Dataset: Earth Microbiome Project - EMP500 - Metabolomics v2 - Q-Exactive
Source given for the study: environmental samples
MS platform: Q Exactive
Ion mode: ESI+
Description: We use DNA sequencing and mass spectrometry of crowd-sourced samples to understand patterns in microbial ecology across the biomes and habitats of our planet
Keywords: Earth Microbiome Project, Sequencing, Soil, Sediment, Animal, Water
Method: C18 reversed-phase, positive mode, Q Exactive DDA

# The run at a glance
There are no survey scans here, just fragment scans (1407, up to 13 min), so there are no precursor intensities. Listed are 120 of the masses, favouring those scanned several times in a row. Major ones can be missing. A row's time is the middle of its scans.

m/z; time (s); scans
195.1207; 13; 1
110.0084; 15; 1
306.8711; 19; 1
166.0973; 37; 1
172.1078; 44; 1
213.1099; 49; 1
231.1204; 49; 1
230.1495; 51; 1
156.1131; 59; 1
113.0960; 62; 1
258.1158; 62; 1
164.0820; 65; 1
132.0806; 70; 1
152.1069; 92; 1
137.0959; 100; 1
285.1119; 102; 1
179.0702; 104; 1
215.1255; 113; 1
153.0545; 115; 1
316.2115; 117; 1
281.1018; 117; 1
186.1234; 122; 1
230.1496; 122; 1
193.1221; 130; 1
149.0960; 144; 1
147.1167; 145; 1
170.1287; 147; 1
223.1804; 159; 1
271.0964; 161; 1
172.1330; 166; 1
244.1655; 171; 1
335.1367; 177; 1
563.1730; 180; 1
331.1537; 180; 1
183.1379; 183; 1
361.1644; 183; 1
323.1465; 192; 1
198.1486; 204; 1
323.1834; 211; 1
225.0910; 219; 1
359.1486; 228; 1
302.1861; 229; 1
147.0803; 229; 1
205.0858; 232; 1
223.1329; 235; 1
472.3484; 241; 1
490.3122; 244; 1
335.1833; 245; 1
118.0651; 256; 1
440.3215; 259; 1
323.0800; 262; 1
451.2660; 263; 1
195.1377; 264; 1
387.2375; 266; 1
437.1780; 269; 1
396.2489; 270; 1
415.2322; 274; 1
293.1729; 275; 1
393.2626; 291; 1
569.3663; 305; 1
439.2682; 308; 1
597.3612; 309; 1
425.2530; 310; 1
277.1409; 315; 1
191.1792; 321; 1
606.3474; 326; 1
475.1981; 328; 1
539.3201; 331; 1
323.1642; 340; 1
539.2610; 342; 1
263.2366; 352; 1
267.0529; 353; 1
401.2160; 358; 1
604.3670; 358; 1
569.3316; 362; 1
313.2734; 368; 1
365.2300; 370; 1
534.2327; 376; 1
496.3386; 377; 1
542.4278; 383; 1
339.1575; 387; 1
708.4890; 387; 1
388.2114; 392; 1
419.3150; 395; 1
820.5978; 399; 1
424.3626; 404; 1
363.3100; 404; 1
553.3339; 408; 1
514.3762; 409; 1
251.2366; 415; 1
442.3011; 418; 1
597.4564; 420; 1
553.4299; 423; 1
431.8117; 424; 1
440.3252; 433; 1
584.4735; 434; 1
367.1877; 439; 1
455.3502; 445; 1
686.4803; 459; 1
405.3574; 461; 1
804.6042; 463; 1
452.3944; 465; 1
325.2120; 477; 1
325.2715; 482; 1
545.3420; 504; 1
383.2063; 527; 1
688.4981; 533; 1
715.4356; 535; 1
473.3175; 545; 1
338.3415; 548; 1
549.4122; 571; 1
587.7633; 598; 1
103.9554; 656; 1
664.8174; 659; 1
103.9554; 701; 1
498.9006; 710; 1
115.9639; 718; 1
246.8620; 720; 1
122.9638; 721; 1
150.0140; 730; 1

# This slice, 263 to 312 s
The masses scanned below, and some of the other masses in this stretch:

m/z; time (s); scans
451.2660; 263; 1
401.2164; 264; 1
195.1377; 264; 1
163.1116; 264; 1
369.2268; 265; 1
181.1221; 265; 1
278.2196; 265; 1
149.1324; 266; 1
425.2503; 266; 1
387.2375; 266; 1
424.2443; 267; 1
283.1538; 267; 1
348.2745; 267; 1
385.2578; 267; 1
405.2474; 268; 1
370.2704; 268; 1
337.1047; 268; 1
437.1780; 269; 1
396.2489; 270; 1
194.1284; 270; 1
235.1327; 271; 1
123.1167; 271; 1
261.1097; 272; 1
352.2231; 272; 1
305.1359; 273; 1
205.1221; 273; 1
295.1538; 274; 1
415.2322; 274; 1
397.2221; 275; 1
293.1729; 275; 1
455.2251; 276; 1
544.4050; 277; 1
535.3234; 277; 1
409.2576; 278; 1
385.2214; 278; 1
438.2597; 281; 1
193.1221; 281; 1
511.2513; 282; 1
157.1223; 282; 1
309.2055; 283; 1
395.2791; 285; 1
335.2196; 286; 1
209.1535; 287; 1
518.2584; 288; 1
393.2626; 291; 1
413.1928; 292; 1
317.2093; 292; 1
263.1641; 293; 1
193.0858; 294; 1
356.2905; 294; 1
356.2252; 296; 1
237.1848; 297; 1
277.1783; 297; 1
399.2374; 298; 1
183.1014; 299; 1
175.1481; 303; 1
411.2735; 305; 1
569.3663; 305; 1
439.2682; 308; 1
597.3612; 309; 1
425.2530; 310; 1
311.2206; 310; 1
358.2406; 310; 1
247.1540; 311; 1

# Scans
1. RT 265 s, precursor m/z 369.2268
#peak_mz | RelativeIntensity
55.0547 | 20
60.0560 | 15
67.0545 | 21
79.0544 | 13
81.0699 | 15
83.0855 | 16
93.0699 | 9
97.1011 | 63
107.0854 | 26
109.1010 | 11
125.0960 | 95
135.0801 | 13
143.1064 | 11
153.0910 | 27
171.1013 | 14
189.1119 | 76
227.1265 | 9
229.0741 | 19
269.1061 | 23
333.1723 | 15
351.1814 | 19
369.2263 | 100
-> Ion formula probably C20H33O6+. This ion alone may not settle the call.
Fragment ions: m/z 55.0547 C4H7+ | m/z 67.0545 C5H7+ | m/z 79.0544 C6H7+ | m/z 81.0699 C6H9+ | m/z 83.0855 C6H11+ | m/z 93.0699 C7H9+ | m/z 97.1011 C7H13+ | m/z 107.0854 C8H11+ | m/z 109.1010 C8H13+ | m/z 125.0960 C8H13O+ | m/z 135.0801 C9H11O+ | m/z 143.1064 C8H15O2+ | m/z 153.0910 C9H13O2+ | m/z 171.1013 C9H15O3+ | m/z 189.1119 C9H17O4+ | m/z 369.2263 C20H33O6+ (precursor)

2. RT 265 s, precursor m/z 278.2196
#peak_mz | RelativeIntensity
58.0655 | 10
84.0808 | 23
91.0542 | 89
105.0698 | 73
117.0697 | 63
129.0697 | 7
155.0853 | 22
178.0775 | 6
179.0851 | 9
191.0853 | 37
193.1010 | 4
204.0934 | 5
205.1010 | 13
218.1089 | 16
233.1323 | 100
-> Small ions: 84.0808 C5H10N+, 58.0655 C3H8N+. Possible markers: 84.0808 (lysine or pipecolate immonium).

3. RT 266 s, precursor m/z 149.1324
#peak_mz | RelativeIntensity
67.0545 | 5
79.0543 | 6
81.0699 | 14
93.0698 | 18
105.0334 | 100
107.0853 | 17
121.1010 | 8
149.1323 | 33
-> Ion formula C11H17+; adduct and structure open.

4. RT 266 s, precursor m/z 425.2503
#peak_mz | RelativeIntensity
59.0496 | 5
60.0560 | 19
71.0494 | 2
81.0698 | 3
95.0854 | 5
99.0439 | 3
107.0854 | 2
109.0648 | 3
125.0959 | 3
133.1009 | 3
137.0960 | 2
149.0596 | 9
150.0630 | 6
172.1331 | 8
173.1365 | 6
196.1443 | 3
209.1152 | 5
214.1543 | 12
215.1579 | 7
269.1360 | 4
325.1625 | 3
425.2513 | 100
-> Small ions: 172.1331 C9H18NO2+, 137.0960 C9H13O+, 133.1009 C10H13+, 125.0959 C8H13O+, 109.0648 C7H9O+, 107.0854 C8H11+, 99.0439 C5H7O2+, 95.0854 C7H11+, 81.0698 C6H9+, 71.0494 C4H7O+, 59.0496 C3H7O+.

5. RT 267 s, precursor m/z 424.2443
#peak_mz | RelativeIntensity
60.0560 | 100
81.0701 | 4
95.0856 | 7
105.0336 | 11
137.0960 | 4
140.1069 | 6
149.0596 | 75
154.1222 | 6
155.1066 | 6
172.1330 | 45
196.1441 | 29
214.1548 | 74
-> Ion formula probably C21H34N3O6+.
Fragment ions: m/z 81.0701 C6H9+ | m/z 95.0856 C7H11+ | m/z 105.0336 C7H5O+ | m/z 137.0960 C9H13O+ | m/z 140.1069 C8H14NO+ | m/z 149.0596 C9H9O2+ | m/z 154.1222 C9H16NO+ | m/z 155.1066 C9H15O2+ | m/z 172.1330 C9H18NO2+ | m/z 196.1441 C10H18N3O+ | m/z 214.1548 C10H20N3O2+

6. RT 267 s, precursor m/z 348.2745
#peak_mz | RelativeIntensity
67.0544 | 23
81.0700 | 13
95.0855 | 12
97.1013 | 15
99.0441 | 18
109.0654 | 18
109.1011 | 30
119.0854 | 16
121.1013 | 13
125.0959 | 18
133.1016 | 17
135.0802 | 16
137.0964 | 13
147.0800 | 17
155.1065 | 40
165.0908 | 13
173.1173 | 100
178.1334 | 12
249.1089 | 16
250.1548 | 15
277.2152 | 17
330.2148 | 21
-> Likely formula C18H34O5 ([M+NH4]+, ion C18H38NO5+).
Fragment ions: m/z 67.0544 C5H7+ | m/z 81.0700 C6H9+ | m/z 95.0855 C7H11+ | m/z 97.1013 C7H13+ | m/z 99.0441 C5H7O2+ | m/z 109.0654 C7H9O+ | m/z 109.1011 C8H13+ | m/z 119.0854 C9H11+ | m/z 121.1013 C9H13+ | m/z 125.0959 C8H13O+ | m/z 133.1016 C10H13+ | m/z 135.0802 C9H11O+ | m/z 137.0964 C9H13O+ | m/z 147.0800 C10H11O+ | m/z 155.1065 C9H15O2+ | m/z 165.0908 C10H13O2+ | m/z 173.1173 C9H17O3+ | m/z 277.2152 C18H29O2+

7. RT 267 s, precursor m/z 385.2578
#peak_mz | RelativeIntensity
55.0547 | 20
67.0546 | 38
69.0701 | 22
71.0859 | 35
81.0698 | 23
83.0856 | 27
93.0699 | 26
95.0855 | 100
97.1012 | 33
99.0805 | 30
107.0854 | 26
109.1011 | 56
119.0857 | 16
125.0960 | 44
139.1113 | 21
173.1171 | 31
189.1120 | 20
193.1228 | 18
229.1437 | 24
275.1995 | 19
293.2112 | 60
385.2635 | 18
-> Ion formula probably C21H37O6+.
Fragment ions: m/z 55.0547 C4H7+ | m/z 67.0546 C5H7+ | m/z 69.0701 C5H9+ | m/z 71.0859 C5H11+ | m/z 81.0698 C6H9+ | m/z 83.0856 C6H11+ | m/z 93.0699 C7H9+ | m/z 95.0855 C7H11+ | m/z 97.1012 C7H13+ | m/z 99.0805 C6H11O+ | m/z 107.0854 C8H11+ | m/z 109.1011 C8H13+ | m/z 119.0857 C9H11+ | m/z 125.0960 C8H13O+ | m/z 139.1113 C9H15O+ | m/z 173.1171 C9H17O3+ | m/z 189.1120 C9H17O4+ | m/z 193.1228 C12H17O2+ | m/z 229.1437 C12H21O4+ | m/z 275.1995 C18H27O2+ | m/z 293.2112 C18H29O3+ (loss of C3H8O3)

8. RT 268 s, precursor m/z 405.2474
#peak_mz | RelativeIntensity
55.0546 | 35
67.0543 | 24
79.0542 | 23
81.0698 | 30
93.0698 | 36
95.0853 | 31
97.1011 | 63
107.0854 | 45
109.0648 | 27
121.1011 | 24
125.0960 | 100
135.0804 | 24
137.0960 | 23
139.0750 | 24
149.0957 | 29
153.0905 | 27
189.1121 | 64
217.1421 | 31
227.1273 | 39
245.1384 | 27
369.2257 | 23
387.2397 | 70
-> Ion formula probably C20H37O8+.
Fragment ions: m/z 55.0546 C4H7+ | m/z 67.0543 C5H7+ | m/z 79.0542 C6H7+ | m/z 81.0698 C6H9+ | m/z 93.0698 C7H9+ | m/z 95.0853 C7H11+ | m/z 97.1011 C7H13+ | m/z 107.0854 C8H11+ | m/z 109.0648 C7H9O+ | m/z 121.1011 C9H13+ | m/z 125.0960 C8H13O+ | m/z 135.0804 C9H11O+ | m/z 137.0960 C9H13O+ | m/z 139.0750 C8H11O2+ | m/z 149.0957 C10H13O+ | m/z 153.0905 C9H13O2+ | m/z 189.1121 C9H17O4+ | m/z 227.1273 C12H19O4+ | m/z 245.1384 C12H21O5+ | m/z 369.2257 C20H33O6+ (loss of 2 H2O)

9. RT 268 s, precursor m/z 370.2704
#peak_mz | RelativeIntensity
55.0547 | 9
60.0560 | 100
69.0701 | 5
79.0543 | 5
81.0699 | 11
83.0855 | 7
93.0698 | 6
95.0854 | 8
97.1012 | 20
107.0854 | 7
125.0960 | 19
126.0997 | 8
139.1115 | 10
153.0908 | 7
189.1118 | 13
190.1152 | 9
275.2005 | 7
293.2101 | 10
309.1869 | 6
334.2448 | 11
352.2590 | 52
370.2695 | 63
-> Ion formula probably C19H36N3O4+.
Fragment ions: m/z 55.0547 C4H7+ | m/z 69.0701 C5H9+ | m/z 79.0543 C6H7+ | m/z 81.0699 C6H9+ | m/z 83.0855 C6H11+ | m/z 93.0698 C7H9+ | m/z 95.0854 C7H11+ | m/z 97.1012 C7H13+ | m/z 107.0854 C8H11+ | m/z 125.0960 C8H13O+ | m/z 139.1115 C9H15O+ | m/z 153.0908 C9H13O2+ | m/z 189.1118 C9H17O4+ | m/z 275.2005 C18H27O2+ | m/z 293.2101 C18H29O3+ (loss of CH7N3O) | m/z 352.2590 C19H34N3O3+ (loss of H2O) | m/z 370.2695 C19H36N3O4+ (precursor)

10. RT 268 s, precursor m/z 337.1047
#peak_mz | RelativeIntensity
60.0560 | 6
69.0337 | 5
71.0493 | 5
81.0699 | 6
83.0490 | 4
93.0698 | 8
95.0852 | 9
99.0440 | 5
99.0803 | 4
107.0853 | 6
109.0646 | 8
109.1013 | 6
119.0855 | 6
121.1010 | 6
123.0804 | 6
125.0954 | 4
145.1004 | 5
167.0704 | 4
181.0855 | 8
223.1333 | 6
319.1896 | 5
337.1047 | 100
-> Ion formula probably C15H22KO6+.
Fragment ions: m/z 69.0337 C4H5O+ | m/z 71.0493 C4H7O+ | m/z 81.0699 C6H9+ | m/z 83.0490 C5H7O+ | m/z 93.0698 C7H9+ | m/z 95.0852 C7H11+ | m/z 99.0440 C5H7O2+ | m/z 99.0803 C6H11O+ | m/z 107.0853 C8H11+ | m/z 109.0646 C7H9O+ | m/z 109.1013 C8H13+ | m/z 119.0855 C9H11+ | m/z 121.1010 C9H13+ | m/z 123.0804 C8H11O+ | m/z 125.0954 C8H13O+ | m/z 145.1004 C11H13+ | m/z 167.0704 C9H11O3+ | m/z 181.0855 C10H13O3+ | m/z 223.1333 C13H19O3+ | m/z 337.1047 C15H22KO6+ (precursor)

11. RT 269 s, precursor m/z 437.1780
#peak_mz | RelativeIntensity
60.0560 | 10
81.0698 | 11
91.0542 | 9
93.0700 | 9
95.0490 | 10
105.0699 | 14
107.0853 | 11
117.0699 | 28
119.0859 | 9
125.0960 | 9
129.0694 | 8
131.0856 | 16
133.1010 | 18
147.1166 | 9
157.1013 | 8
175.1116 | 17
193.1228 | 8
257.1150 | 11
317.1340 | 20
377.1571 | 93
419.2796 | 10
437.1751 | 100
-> Neutral losses: C2H4O2 to 377.1571, C6H12O6 to 257.1150. Small ions: 157.1013 C12H13+, 147.1166 C11H15+, 133.1010 C10H13+, 131.0856 C10H11+, 129.0694 C10H9+, 125.0960 C8H13O+, 119.0859 C9H11+, 117.0699 C9H9+, 107.0853 C8H11+, 105.0699 C8H9+, 95.0490 C6H7O+, 93.0700 C7H9+, 91.0542 C7H7+, 81.0698 C6H9+.

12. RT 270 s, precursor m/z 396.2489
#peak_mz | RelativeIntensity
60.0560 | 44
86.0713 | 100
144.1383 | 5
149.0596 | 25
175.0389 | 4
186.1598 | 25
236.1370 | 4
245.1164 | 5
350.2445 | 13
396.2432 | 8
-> Ion formula probably C20H34N3O5+.
Fragment ions: m/z 86.0713 C3H8N3+ | m/z 144.1383 C8H18NO+ | m/z 149.0596 C9H9O2+ | m/z 175.0389 C10H7O3+ | m/z 186.1598 C9H20N3O+ | m/z 350.2445 C19H32N3O3+ (loss of CH2O2)

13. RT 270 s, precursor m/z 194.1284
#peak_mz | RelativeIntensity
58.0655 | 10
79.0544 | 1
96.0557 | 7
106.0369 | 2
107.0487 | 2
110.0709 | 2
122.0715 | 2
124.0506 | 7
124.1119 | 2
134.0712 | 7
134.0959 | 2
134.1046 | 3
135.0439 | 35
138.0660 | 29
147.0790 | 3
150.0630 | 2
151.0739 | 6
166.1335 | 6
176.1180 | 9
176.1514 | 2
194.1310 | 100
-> Neutral losses: H2O to 176.1180, CO to 166.1335, C4H8 to 138.0660. Small ions: 166.1335 C9H16N3+, 138.0660 C6H8N3O+, 134.0959 C9H12N+, 134.0712 C7H8N3+, 124.0506 C5H6N3O+, 122.0715 C6H8N3+, 110.0709 C5H8N3+, 107.0487 C7H7O+, 96.0557 C4H6N3+, 58.0655 C3H8N+.

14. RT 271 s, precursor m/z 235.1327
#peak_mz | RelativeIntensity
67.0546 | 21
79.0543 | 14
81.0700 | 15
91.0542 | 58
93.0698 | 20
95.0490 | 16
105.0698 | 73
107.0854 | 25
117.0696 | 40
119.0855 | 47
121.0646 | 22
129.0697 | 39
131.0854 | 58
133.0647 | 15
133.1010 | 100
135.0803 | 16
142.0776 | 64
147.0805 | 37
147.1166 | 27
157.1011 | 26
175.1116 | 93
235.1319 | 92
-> Level 3: related to the [M+H]+ ion of Eremofortin B, CC(C)=C1CC2(C)C(=CC1=O)C1OC1C(O)C2C, with -CH2 (-14.0157 Da). Likely C14H18O3, observed as [M+H]+. Treat the relationship as a lead only.
Fragment ions: m/z 67.0546 C5H7+ | m/z 79.0543 C6H7+ | m/z 81.0700 C6H9+ | m/z 91.0542 C7H7+ | m/z 93.0698 C7H9+ | m/z 95.0490 C6H7O+ | m/z 105.0698 C8H9+ | m/z 107.0854 C8H11+ | m/z 117.0696 C9H9+ | m/z 119.0855 C9H11+ | m/z 121.0646 C8H9O+ | m/z 129.0697 C10H9+ | m/z 131.0854 C10H11+ | m/z 133.0647 C9H9O+ | m/z 133.1010 C10H13+ | m/z 135.0803 C9H11O+ | m/z 142.0776 C11H10+• | m/z 147.0805 C10H11O+ (loss of C4H8O2) | m/z 147.1166 C11H15+ (loss of C3H4O3) | m/z 157.1011 C12H13+ (loss of C2H6O3) | m/z 175.1116 C12H15O+ (loss of C2H4O2) | m/z 235.1319 C14H19O3+ (precursor)

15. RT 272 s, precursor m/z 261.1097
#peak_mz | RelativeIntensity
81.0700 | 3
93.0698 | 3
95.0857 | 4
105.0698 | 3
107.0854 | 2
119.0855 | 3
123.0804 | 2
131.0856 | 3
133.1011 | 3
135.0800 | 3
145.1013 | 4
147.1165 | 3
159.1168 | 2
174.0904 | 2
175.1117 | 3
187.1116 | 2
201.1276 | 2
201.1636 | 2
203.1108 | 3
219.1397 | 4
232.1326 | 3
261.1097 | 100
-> Likely formula C13H18O4 ([M+Na]+, ion C13H18NaO4+). This scan alone may not settle the call.
Fragment ions: m/z 81.0700 C6H9+ | m/z 93.0698 C7H9+ | m/z 95.0857 C7H11+ | m/z 105.0698 C8H9+ | m/z 107.0854 C8H11+ | m/z 119.0855 C9H11+ | m/z 123.0804 C8H11O+ | m/z 131.0856 C10H11+ | m/z 133.1011 C10H13+ | m/z 135.0800 C9H11O+ | m/z 145.1013 C11H13+ | m/z 147.1165 C11H15+ | m/z 159.1168 C12H15+ | m/z 175.1117 C12H15O+ (loss of CH3NaO3) | m/z 187.1116 C13H15O+ | m/z 261.1097 C13H18NaO4+ (precursor)

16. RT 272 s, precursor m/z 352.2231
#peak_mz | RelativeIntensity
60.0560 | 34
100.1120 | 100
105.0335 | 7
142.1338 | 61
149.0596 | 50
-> Likely formula C18H29N3O4 ([M+H]+, ion C18H30N3O4+).
Fragment ions: m/z 100.1120 C6H14N+ | m/z 105.0335 C7H5O+ | m/z 142.1338 C7H16N3+ | m/z 149.0596 C9H9O2+

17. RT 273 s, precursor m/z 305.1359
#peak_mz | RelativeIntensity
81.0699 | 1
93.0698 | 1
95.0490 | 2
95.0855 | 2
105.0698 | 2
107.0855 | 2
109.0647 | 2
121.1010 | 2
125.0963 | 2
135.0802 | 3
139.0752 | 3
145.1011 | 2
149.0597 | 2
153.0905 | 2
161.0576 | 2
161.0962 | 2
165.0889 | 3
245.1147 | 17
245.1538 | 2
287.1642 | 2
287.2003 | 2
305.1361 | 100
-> Likely formula C15H22O5 ([M+Na]+, ion C15H22NaO5+).
Fragment ions: m/z 81.0699 C6H9+ | m/z 93.0698 C7H9+ | m/z 95.0490 C6H7O+ | m/z 95.0855 C7H11+ | m/z 105.0698 C8H9+ | m/z 107.0855 C8H11+ | m/z 109.0647 C7H9O+ | m/z 121.1010 C9H13+ | m/z 125.0963 C8H13O+ | m/z 135.0802 C9H11O+ | m/z 139.0752 C8H11O2+ | m/z 145.1011 C11H13+ | m/z 149.0597 C9H9O2+ | m/z 153.0905 C9H13O2+ | m/z 161.0576 C8H10NaO2+ | m/z 161.0962 C11H13O+ | m/z 165.0889 C8H14NaO2+ | m/z 245.1147 C13H18NaO3+ (loss of C2H4O2) | m/z 305.1361 C15H22NaO5+ (precursor)

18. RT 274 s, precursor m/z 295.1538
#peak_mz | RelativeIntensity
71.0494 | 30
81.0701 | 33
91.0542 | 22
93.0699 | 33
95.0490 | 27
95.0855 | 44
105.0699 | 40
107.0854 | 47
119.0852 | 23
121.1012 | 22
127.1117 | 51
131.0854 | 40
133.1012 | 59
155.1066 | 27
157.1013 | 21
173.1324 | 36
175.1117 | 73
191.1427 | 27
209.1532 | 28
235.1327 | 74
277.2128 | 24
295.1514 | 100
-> Neutral losses: C2H4O2 to 235.1327, C3H2O3 to 209.1532, C6H10O5 to 133.1012. Candidate ion formulas, none certain: C16H23O5+ 0.84. Top candidate: [M+H]+ of C16H22O5. If C16H23O5+: assigned ions: 235.1327 C14H19O3+, 209.1532 C13H21O2+, 191.1427 C13H19O+, 175.1117 C12H15O+, 173.1324 C13H17+, 157.1013 C12H13+, 155.1066 C9H15O2+, 133.1012 C10H13+, 131.0854 C10H11+, 127.1117 C8H15O+, 121.1012 C9H13+, 119.0852 C9H11+, 107.0854 C8H11+, 105.0699 C8H9+, 95.0855 C7H11+, 95.0490 C6H7O+, 93.0699 C7H9+, 91.0542 C7H7+, 81.0701 C6H9+, 71.0494 C4H7O+. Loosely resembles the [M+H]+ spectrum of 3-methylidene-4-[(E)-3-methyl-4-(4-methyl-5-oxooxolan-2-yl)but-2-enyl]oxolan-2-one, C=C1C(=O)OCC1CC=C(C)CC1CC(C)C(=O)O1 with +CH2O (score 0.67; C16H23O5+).

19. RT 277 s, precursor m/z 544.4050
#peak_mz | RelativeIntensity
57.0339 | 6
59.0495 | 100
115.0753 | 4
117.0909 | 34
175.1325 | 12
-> Likely formula C26H54O10 ([M+NH4]+, ion C26H58NO10+).
Fragment ions: m/z 57.0339 C3H5O+ | m/z 59.0495 C3H7O+ | m/z 115.0753 C6H11O2+ | m/z 117.0909 C6H13O2+ | m/z 175.1325 C9H19O3+
Chance of each structure for C26H54O10 [M+NH4]+: CC(O)COC(C)COC(C)COC(C)COC(C)COC(C)COC(C)COC(C)COCCO (in silico) 0.13 | CC(CO)OCC(C)OCC(C)OCC(C)OCC(C)OCC(C)OCC(C)OCC(C)OCCO (in silico) 0.07 | other 0.80

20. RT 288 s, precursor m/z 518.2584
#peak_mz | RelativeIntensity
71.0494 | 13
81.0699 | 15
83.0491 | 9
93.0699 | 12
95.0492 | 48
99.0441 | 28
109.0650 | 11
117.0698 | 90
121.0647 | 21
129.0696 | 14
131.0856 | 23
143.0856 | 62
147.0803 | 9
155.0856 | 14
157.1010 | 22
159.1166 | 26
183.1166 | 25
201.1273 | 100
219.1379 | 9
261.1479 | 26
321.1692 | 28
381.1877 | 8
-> Likely formula C24H36O11 ([M+NH4]+, ion C24H40NO11+).
Fragment ions: m/z 71.0494 C4H7O+ | m/z 81.0699 C6H9+ | m/z 83.0491 C5H7O+ | m/z 93.0699 C7H9+ | m/z 95.0492 C6H7O+ | m/z 99.0441 C5H7O2+ | m/z 109.0650 C7H9O+ | m/z 117.0698 C9H9+ | m/z 121.0647 C8H9O+ | m/z 129.0696 C10H9+ | m/z 131.0856 C10H11+ | m/z 143.0856 C11H11+ | m/z 147.0803 C10H11O+ | m/z 155.0856 C12H11+ | m/z 157.1010 C12H13+ | m/z 159.1166 C12H15+ | m/z 183.1166 C14H15+ | m/z 201.1273 C14H17O+ | m/z 219.1379 C14H19O2+ | m/z 261.1479 C16H21O3+ | m/z 321.1692 C18H25O5+

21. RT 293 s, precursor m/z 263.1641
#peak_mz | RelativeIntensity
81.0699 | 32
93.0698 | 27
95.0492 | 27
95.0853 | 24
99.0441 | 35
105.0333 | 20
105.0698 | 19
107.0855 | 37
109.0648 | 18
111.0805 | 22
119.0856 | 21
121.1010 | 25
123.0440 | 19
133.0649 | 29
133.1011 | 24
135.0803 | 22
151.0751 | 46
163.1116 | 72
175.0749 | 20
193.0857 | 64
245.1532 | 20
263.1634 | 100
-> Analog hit: FA 18:3;O2 | [M+H-H2O]+ | delta -30.0470 | -C2H6. That gives C16H23O3+. The formula is firmer than the structure.
Fragment ions: m/z 81.0699 C6H9+ | m/z 93.0698 C7H9+ | m/z 95.0492 C6H7O+ | m/z 95.0853 C7H11+ | m/z 105.0333 C7H5O+ | m/z 105.0698 C8H9+ | m/z 107.0855 C8H11+ | m/z 109.0648 C7H9O+ | m/z 111.0805 C7H11O+ | m/z 119.0856 C9H11+ | m/z 121.1010 C9H13+ | m/z 123.0440 C7H7O2+ | m/z 133.0649 C9H9O+ | m/z 133.1011 C10H13+ | m/z 135.0803 C9H11O+ | m/z 163.1116 C11H15O+ | m/z 175.0749 C11H11O2+ (loss of C5H12O) | m/z 193.0857 C11H13O3+ (loss of C5H10) | m/z 245.1532 C16H21O2+ (loss of H2O) | m/z 263.1634 C16H23O3+ (precursor)

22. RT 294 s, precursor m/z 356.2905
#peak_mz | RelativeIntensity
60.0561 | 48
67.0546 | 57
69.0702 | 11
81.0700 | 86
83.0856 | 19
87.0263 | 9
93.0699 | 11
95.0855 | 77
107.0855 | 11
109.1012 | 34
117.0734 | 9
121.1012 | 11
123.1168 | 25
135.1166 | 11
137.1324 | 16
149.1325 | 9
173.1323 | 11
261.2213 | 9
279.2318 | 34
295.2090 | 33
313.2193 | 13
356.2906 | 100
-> Likely formula C19H37N3O3 ([M+H]+, ion C19H38N3O3+).
Fragment ions: m/z 67.0546 C5H7+ | m/z 69.0702 C5H9+ | m/z 81.0700 C6H9+ | m/z 83.0856 C6H11+ | m/z 93.0699 C7H9+ | m/z 95.0855 C7H11+ | m/z 107.0855 C8H11+ | m/z 109.1012 C8H13+ | m/z 121.1012 C9H13+ | m/z 123.1168 C9H15+ | m/z 135.1166 C10H15+ | m/z 137.1324 C10H17+ | m/z 149.1325 C11H17+ | m/z 173.1323 C13H17+ | m/z 261.2213 C18H29O+ | m/z 279.2318 C18H31O2+ (loss of CH7N3O) | m/z 356.2906 C19H38N3O3+ (precursor)
Chance of each structure for C19H37N3O3 [M+H]+: NC(N)=NCC(=CC(=O)O)CCCCCCCCCCCCCCO 0.11 | other 0.89

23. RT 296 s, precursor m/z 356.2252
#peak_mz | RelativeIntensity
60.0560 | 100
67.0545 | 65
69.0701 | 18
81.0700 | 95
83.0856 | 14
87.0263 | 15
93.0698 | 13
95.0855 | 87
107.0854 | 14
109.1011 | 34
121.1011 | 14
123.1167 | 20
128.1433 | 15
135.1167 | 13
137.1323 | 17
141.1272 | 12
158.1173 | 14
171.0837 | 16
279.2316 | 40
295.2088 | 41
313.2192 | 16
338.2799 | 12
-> Ion formula C19H34NO3S+; adduct and structure open.
Fragment ions: m/z 67.0545 C5H7+ | m/z 69.0701 C5H9+ | m/z 81.0700 C6H9+ | m/z 83.0856 C6H11+ | m/z 87.0263 C4H7S+ | m/z 93.0698 C7H9+ | m/z 95.0855 C7H11+ | m/z 107.0854 C8H11+ | m/z 109.1011 C8H13+ | m/z 121.1011 C9H13+ | m/z 123.1167 C9H15+ | m/z 128.1433 C8H18N+ | m/z 135.1167 C10H15+ | m/z 137.1323 C10H17+ | m/z 141.1272 C9H17O+ | m/z 158.1173 C8H16NO2+ | m/z 171.0837 C9H15OS+ | m/z 279.2316 C18H31O2+ (loss of CH3NOS) | m/z 295.2088 C18H31OS+ (loss of CH3NO2) | m/z 313.2192 C18H33O2S+ (loss of HNCO)

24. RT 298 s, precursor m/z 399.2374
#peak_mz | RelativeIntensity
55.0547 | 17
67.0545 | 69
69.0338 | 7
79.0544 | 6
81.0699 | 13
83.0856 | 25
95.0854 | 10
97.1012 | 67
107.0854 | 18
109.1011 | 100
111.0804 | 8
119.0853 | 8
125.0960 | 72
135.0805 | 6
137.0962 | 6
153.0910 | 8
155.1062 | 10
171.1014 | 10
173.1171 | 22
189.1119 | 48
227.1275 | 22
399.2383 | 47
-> Ion formula C21H35O7+; adduct and structure open.
Fragment ions: m/z 55.0547 C4H7+ | m/z 67.0545 C5H7+ | m/z 69.0338 C4H5O+ | m/z 79.0544 C6H7+ | m/z 81.0699 C6H9+ | m/z 83.0856 C6H11+ | m/z 95.0854 C7H11+ | m/z 97.1012 C7H13+ | m/z 107.0854 C8H11+ | m/z 109.1011 C8H13+ | m/z 111.0804 C7H11O+ | m/z 119.0853 C9H11+ | m/z 125.0960 C8H13O+ | m/z 135.0805 C9H11O+ | m/z 137.0962 C9H13O+ | m/z 153.0910 C9H13O2+ | m/z 155.1062 C9H15O2+ | m/z 171.1014 C9H15O3+ | m/z 173.1171 C9H17O3+ | m/z 189.1119 C9H17O4+ | m/z 227.1275 C12H19O4+ | m/z 399.2383 C21H35O7+ (precursor)

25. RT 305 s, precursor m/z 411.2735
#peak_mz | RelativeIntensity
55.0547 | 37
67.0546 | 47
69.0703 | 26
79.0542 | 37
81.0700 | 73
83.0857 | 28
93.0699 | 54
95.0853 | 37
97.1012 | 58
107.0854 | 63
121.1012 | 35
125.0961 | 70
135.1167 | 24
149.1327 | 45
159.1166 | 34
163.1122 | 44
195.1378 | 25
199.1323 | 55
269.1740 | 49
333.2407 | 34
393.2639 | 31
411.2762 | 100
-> Likely formula C23H38O6 ([M+H]+, ion C23H39O6+).
Fragment ions: m/z 55.0547 C4H7+ | m/z 67.0546 C5H7+ | m/z 69.0703 C5H9+ | m/z 79.0542 C6H7+ | m/z 81.0700 C6H9+ | m/z 83.0857 C6H11+ | m/z 93.0699 C7H9+ | m/z 95.0853 C7H11+ | m/z 97.1012 C7H13+ | m/z 107.0854 C8H11+ | m/z 121.1012 C9H13+ | m/z 125.0961 C8H13O+ | m/z 135.1167 C10H15+ | m/z 149.1327 C11H17+ | m/z 159.1166 C12H15+ | m/z 163.1122 C11H15O+ | m/z 195.1378 C12H19O2+ | m/z 199.1323 C11H19O3+ | m/z 269.1740 C15H25O4+ | m/z 393.2639 C23H37O5+ (loss of H2O) | m/z 411.2762 C23H39O6+ (precursor)

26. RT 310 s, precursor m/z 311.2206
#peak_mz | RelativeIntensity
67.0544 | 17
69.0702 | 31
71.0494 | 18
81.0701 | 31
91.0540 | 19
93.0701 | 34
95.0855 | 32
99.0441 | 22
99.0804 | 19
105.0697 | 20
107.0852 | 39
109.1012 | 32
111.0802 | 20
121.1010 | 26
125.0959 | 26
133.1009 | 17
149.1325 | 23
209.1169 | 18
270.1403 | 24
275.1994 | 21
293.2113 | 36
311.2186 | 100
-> Level 3: C18H32O5 | [M+H-H2O]+ | FA 18:2;O3 or isomer.
Fragment ions: m/z 67.0544 C5H7+ | m/z 69.0702 C5H9+ | m/z 81.0701 C6H9+ | m/z 91.0540 C7H7+ | m/z 93.0701 C7H9+ | m/z 95.0855 C7H11+ | m/z 105.0697 C8H9+ | m/z 107.0852 C8H11+ | m/z 109.1012 C8H13+ | m/z 111.0802 C7H11O+ | m/z 121.1010 C9H13+ | m/z 125.0959 C8H13O+ | m/z 133.1009 C10H13+ | m/z 149.1325 C11H17+ | m/z 275.1994 C18H27O2+ (loss of 2 H2O) | m/z 293.2113 C18H29O3+ (loss of H2O) | m/z 311.2186 C18H31O4+ (precursor)

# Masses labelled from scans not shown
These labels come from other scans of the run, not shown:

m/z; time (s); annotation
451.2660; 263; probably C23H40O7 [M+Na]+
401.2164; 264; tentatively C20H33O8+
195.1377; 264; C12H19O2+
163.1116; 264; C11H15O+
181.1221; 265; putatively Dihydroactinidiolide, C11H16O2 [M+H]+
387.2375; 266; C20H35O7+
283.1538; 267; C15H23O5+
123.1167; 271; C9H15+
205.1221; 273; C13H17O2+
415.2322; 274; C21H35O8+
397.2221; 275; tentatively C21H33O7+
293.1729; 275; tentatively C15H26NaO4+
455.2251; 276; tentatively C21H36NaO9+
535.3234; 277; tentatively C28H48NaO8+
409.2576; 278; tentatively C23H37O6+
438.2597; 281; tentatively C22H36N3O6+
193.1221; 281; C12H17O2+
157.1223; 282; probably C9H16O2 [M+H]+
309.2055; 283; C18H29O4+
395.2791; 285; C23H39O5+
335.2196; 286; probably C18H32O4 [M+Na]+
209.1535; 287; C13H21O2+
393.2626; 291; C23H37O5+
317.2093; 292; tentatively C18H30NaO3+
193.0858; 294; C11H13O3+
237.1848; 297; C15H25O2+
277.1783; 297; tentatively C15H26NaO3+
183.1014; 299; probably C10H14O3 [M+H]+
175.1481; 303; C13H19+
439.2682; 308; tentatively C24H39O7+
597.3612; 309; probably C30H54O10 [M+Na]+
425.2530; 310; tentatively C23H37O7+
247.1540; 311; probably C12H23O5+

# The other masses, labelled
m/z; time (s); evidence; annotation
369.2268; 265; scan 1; tentatively C20H33O6+
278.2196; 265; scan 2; not assigned
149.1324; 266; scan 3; probably C11H17+
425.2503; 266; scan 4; not assigned
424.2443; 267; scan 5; tentatively C21H34N3O6+
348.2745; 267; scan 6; probably C18H34O5 [M+NH4]+
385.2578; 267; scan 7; tentatively C21H37O6+
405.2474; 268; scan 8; tentatively C20H37O8+
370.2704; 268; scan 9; tentatively C19H36N3O4+
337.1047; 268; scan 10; tentatively C15H22KO6+
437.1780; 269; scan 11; not assigned
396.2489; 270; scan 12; tentatively C20H34N3O5+
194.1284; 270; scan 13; not assigned
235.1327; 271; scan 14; probably C14H18O3 [M+H]+
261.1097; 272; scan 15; probably C13H18O4 [M+Na]+
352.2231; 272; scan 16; probably C18H29N3O4 [M+H]+
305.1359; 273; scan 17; probably C15H22O5 [M+Na]+
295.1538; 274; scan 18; not assigned
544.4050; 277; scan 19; probably C26H54O10 [M+NH4]+
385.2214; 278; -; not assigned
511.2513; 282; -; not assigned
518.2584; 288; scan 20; probably C24H36O11 [M+NH4]+
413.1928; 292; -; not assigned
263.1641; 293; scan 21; C16H23O3+
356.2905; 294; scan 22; probably C19H37N3O3 [M+H]+
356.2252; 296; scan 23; C19H34NO3S+
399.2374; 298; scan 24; C21H35O7+
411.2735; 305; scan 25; probably C23H38O6 [M+H]+
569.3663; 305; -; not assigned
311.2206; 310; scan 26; tentatively FA 18:2;O3 or an isomer, C18H32O5 [M+H-H2O]+
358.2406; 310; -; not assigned